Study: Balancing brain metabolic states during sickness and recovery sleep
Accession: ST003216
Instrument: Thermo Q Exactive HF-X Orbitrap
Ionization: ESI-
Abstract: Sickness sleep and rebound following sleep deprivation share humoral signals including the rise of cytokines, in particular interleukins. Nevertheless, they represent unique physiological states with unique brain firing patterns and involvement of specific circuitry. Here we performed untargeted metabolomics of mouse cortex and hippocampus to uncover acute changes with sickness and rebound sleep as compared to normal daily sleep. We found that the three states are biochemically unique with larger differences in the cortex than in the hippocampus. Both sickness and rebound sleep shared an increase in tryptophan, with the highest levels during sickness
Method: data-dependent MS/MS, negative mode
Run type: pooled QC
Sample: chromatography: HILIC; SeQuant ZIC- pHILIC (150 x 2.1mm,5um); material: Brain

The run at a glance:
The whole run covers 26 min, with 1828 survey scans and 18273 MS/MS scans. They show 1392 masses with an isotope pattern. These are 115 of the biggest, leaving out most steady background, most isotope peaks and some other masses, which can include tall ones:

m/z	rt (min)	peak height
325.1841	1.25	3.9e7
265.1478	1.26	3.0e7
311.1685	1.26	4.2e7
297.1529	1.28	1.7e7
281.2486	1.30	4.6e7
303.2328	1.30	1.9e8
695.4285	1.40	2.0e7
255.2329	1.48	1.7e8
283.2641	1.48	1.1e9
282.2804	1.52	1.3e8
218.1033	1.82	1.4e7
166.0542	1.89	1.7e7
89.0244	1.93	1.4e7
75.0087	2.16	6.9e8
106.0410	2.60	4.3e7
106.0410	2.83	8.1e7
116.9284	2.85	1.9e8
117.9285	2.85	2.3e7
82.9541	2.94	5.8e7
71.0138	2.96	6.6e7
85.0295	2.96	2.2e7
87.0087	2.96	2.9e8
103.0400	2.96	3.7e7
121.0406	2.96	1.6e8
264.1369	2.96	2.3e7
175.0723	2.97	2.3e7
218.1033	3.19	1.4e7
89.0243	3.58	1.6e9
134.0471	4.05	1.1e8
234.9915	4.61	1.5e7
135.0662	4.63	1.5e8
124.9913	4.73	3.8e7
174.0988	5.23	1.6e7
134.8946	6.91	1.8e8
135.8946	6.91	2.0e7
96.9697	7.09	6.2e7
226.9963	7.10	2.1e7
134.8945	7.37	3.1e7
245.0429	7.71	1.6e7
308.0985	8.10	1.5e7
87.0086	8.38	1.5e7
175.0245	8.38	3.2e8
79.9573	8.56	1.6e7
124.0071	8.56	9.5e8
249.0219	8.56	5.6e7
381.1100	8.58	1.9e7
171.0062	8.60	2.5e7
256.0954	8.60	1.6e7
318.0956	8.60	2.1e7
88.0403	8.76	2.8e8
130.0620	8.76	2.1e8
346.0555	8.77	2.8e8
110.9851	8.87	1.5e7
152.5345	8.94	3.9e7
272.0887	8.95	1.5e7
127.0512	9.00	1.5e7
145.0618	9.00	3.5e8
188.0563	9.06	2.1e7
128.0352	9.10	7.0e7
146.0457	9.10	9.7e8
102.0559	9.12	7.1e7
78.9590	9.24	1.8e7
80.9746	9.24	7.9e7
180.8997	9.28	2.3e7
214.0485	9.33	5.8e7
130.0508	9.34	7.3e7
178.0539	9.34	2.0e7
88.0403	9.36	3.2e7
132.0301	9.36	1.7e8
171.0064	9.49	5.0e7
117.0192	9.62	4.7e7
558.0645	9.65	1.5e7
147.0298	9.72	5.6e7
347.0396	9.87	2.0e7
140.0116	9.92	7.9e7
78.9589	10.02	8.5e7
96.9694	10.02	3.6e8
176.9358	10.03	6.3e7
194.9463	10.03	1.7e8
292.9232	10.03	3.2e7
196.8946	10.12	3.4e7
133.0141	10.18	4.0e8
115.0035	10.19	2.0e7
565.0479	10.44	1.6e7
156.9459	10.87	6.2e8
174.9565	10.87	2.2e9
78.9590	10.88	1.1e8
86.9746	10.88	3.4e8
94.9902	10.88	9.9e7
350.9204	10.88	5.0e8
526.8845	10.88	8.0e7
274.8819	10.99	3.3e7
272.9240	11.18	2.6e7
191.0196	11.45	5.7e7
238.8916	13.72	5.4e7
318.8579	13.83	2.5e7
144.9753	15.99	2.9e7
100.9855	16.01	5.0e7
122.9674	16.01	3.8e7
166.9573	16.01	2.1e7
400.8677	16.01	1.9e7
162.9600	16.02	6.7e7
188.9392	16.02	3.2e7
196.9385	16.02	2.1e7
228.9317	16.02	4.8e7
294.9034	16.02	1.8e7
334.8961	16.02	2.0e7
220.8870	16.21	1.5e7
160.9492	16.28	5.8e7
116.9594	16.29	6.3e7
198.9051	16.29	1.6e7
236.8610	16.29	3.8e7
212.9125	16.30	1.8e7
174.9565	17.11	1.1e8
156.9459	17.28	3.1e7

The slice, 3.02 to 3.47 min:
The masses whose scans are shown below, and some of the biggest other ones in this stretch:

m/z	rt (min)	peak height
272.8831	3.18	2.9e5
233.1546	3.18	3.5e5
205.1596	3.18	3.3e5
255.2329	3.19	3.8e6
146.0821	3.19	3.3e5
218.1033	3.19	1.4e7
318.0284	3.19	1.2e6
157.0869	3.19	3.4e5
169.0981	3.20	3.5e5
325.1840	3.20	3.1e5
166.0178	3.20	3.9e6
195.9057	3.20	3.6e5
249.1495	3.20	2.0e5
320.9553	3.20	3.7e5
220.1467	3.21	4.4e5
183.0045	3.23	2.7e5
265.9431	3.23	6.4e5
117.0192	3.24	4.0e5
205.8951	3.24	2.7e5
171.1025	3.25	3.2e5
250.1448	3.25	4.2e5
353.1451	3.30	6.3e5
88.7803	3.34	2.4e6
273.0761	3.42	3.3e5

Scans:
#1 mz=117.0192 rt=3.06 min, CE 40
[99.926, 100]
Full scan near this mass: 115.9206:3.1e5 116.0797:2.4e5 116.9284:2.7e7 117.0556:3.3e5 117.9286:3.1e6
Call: Ion formula C4H5O4-; adduct and structure open. The spectrum may be mixed.

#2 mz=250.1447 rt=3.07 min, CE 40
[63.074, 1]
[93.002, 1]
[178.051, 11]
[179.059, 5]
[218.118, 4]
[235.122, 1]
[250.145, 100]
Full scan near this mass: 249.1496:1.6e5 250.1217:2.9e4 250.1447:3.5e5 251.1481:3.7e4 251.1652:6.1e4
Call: Ion C14H20NO3-, likely [M-H]- of C14H21NO3; structure open. Confidence 0.91.
Peaks:
250.145 C14H20NO3- precursor
235.122 C13H17NO3-•
218.118 C13H16NO2- loss of CH4O
179.059 C9H9NO3-•
178.051 C9H8NO3- loss of C5H12

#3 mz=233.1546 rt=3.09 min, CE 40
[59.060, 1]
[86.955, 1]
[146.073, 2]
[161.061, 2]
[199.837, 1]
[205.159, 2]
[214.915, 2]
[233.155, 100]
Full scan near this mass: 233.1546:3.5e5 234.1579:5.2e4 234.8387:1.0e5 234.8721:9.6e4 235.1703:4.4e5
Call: Ion formula C15H21O2-; adduct and structure open.

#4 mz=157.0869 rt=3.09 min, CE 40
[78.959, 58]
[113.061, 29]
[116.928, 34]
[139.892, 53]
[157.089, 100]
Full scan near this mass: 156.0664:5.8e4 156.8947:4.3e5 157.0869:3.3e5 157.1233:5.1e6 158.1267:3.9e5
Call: Tentative composition C8H13O3-. The spectrum may be mixed.

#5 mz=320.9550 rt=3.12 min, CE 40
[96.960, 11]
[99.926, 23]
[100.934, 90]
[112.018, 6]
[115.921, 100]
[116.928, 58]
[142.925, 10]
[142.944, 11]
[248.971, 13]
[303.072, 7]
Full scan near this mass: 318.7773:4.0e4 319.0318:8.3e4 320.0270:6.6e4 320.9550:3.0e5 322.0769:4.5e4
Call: Reads as inorganic or metal-containing ion. Confidence 0.80.

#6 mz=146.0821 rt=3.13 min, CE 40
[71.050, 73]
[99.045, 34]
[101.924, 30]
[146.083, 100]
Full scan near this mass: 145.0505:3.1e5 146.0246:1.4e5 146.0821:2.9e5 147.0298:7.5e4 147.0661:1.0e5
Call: Ion C6H12NO3-, likely [M-H]- of C6H13NO3; structure open. Confidence 0.92.
Structure candidates for C6H13NO3 [M-H]-, most likely first:
2,4-dihydroxy-3,3-dimethylbutanamide, CC(C)(CO)C(O)C(N)=O 0.15
6-amino-5-hydroxyhexanoic acid, NCC(O)CCCC(=O)O 0.04
Deoxyfuconojirimycin, CC1NCC(O)C(O)C1O 0.03
none of these 0.78
Peaks:
146.083 C6H12NO3- precursor
99.045 C5H7O2- loss of CH5NO
71.050 C4H7O- loss of C2H5NO2

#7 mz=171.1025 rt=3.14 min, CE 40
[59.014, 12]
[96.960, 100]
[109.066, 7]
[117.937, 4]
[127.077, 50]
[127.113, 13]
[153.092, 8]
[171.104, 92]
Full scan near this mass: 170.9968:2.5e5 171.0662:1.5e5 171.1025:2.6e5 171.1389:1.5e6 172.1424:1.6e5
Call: Tentative composition C9H15O3-. The spectrum may be mixed.

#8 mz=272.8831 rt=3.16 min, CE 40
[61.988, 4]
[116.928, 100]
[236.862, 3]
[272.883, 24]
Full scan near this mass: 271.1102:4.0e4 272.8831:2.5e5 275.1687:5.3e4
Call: Reads as inorganic or metal-containing ion. Confidence 0.65.

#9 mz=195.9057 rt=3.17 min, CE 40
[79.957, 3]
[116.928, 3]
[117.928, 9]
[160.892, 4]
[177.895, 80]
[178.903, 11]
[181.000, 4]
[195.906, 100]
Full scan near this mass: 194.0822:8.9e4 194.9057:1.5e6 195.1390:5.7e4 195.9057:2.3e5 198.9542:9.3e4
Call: Reads as inorganic or metal-containing ion. Confidence 0.80.

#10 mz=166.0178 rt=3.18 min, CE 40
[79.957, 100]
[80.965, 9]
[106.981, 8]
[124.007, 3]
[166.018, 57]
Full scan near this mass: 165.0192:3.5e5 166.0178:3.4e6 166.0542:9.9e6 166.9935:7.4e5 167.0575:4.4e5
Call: Likely N-Acetyltaurine, CC(=O)NCCS(=O)(=O)O (C4H9NO4S, [M-H]-). Confidence 0.72. The spectrum may be mixed.
Structure candidates for C4H9NO4S [M-H]-, most likely first:
N-Acetyltaurine, CC(=O)NCCS(=O)(=O)O 0.72
none of these 0.28
Peaks:
166.018 C4H8NO4S- precursor
106.981 C2H3O3S- loss of C2H5NO
80.965 HO3S- loss of C4H7NO

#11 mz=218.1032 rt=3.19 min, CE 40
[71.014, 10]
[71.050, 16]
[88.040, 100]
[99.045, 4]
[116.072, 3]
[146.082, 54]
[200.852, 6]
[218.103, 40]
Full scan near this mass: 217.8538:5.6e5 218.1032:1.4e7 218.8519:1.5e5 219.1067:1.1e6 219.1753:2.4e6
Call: pantothenic acid, C9H17NO5, [M-H]-, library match (level 2). SMILES CC(C)(CO)C(O)C(=O)NCCC(=O)O.
Peaks:
218.103 C9H16NO5- precursor
146.082 C6H12NO3- loss of C3H4O2
116.072 C5H10NO2- loss of C4H6O3
99.045 C5H7O2- loss of C4H9NO3
88.040 C3H6NO2- loss of C6H10O3
71.050 C4H7O- loss of C5H9NO4
71.014 C3H3O2- loss of C6H13NO3

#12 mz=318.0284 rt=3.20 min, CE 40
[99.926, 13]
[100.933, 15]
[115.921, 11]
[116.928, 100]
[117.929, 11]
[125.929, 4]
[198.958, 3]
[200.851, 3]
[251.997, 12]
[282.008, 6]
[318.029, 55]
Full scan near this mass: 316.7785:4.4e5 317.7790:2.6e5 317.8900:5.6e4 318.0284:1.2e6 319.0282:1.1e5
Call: Reads as inorganic or metal-containing ion. Confidence 0.80.

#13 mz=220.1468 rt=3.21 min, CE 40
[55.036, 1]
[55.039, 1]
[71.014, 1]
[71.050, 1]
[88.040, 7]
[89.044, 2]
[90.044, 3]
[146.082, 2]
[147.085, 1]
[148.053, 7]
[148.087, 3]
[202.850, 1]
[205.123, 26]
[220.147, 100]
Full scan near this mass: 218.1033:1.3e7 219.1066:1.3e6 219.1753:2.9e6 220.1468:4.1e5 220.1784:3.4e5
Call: No confident formula. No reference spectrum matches. The spectrum may be mixed.

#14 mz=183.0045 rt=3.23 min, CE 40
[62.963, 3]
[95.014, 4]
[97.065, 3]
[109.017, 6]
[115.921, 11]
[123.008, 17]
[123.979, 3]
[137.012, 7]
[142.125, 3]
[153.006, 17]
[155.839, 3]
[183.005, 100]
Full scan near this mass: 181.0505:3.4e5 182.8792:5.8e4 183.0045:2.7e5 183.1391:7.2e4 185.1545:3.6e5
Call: Ion formula C6H3N2O5-; adduct and structure open.

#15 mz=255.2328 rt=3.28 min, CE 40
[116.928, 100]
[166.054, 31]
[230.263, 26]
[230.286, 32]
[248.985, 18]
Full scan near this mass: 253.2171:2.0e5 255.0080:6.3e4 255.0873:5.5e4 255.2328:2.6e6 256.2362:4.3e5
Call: Ion formula C16H31O2-; adduct and structure open. Much of the strong signal is not assigned to this ion.

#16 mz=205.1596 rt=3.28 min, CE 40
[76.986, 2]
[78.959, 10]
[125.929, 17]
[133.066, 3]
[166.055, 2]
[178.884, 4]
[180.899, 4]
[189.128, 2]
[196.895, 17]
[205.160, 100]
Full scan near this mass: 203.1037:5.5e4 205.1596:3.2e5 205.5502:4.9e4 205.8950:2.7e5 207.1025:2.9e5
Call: Tentative composition C14H21O-. The call may need more than this one scan.

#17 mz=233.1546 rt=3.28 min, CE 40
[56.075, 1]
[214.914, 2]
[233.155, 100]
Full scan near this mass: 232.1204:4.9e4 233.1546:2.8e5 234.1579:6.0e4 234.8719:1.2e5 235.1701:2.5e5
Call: Ion formula C15H21O2-; adduct and structure open. This scan alone may not settle the call.

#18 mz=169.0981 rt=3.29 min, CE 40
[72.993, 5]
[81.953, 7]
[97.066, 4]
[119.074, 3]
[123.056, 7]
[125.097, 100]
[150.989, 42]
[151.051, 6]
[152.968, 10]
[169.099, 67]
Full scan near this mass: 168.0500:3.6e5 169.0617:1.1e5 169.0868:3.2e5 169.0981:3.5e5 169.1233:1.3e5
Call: Tentative composition C8H13N2O2-. This scan alone may not settle the call. The spectrum may be mixed.

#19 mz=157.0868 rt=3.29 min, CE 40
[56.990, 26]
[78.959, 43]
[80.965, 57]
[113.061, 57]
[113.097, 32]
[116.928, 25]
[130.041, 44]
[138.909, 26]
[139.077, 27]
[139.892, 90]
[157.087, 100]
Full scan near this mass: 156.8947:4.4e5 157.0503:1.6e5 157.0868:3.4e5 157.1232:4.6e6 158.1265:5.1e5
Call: Ion C8H13O3-, likely [M-H]- of C8H14O3; structure open. The spectrum may be mixed.

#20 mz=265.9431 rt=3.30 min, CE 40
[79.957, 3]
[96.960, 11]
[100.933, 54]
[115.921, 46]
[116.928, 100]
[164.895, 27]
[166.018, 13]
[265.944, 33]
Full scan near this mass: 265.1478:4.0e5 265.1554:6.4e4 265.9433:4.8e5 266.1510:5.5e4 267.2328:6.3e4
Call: Reads as inorganic or metal-containing ion. Confidence 0.80.

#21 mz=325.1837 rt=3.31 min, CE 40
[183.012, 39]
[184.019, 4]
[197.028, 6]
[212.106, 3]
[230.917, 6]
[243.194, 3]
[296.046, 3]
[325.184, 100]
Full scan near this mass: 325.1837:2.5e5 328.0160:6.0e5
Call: Ion C18H29O3S-, likely [M-H]- of C18H30O3S; structure open. This scan alone may not settle the call. Confidence 0.91.
Structure candidates for C18H30O3S [M-H]-, most likely first:
Dodecylbenzenesulfonic acid, CCCCCCCCCCCCc1ccc(S(=O)(=O)O)cc1 0.43
4-dodecan-3-ylbenzenesulfonic acid, CCCCCCCCCC(CC)c1ccc(S(=O)(=O)O)cc1 0.14
4-dodecan-2-ylbenzenesulfonic acid, CCCCCCCCCCC(C)c1ccc(S(=O)(=O)O)cc1 0.04
3-dodecylbenzenesulfonic acid, CCCCCCCCCCCCc1cccc(S(=O)(=O)O)c1 0.03
none of these 0.36
Peaks:
325.184 C18H29O3S- precursor
197.028 C9H9O3S- loss of C9H20
183.012 C8H7O3S- loss of C10H22

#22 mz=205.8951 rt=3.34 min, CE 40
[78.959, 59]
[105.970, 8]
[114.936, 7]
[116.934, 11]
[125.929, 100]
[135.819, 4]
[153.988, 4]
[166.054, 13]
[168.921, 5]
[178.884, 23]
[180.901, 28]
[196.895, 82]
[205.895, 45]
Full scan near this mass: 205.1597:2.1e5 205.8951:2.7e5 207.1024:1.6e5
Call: Reads as inorganic or metal-containing ion. Confidence 0.80.

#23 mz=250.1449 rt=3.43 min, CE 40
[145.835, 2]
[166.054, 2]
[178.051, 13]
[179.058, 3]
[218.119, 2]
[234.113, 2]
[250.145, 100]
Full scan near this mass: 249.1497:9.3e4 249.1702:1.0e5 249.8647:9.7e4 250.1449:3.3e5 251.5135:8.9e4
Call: Ion C14H20NO3-, likely [M-H]- of C14H21NO3; structure open. Confidence 0.90.
Peaks:
250.145 C14H20NO3- precursor
234.113 C13H16NO3- loss of CH4
218.119 C13H16NO2- loss of CH4O
179.058 C9H9NO3-•
178.051 C9H8NO3- loss of C5H12

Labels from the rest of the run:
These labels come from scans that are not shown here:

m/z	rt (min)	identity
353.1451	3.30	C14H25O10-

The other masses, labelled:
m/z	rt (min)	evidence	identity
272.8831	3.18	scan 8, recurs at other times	probably an inorganic or metal-containing ion (perhaps background, or a peak's tail)
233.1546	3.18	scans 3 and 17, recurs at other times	probably C15H21O2- (perhaps background, or a peak's tail)
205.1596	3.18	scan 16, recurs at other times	tentatively C14H21O- (perhaps background, or a peak's tail)
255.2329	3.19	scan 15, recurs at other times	probably C16H31O2- (the spectrum may be mixed) (perhaps background, or a peak's tail)
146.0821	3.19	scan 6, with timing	C6H12NO3-, probably an in-source fragment of the molecule that gives 218.1033 (putatively pantothenic acid)
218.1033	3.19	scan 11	putatively pantothenic acid, C9H17NO5 [M-H]-
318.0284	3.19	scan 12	probably an inorganic or metal-containing ion
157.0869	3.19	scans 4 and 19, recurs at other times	probably C8H14O3 [M-H]- (the spectrum may be mixed) (perhaps background, or a peak's tail)
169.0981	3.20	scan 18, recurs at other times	tentatively C8H13N2O2- (the spectrum may be mixed) (perhaps background, or a peak's tail)
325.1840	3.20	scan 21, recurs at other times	probably C18H30O3S [M-H]- (perhaps background, or a peak's tail)
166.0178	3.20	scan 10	likely N-Acetyltaurine, C4H9NO4S [M-H]- (the spectrum may be mixed)
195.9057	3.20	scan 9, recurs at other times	probably an inorganic or metal-containing ion (perhaps background, or a peak's tail)
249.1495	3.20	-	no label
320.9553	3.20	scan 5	probably an inorganic or metal-containing ion
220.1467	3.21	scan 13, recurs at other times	no label (perhaps background, or a peak's tail)
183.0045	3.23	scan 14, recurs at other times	probably C6H3N2O5- (perhaps background, or a peak's tail)
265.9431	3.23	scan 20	probably an inorganic or metal-containing ion
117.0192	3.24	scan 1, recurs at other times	probably C4H5O4- (the spectrum may be mixed) (perhaps background, or a peak's tail)
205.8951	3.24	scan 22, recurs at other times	probably an inorganic or metal-containing ion (perhaps background, or a peak's tail)
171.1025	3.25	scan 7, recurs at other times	tentatively C9H15O3- (the spectrum may be mixed) (perhaps background, or a peak's tail)
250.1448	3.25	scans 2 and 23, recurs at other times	probably C14H21NO3 [M-H]- (perhaps background, or a peak's tail)
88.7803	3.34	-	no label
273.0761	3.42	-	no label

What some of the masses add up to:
- At 3.19 min, 2 masses probably come from one molecule, putatively pantothenic acid (C9H17NO5): 218.1033 [M-H]- and 146.0821 fragment.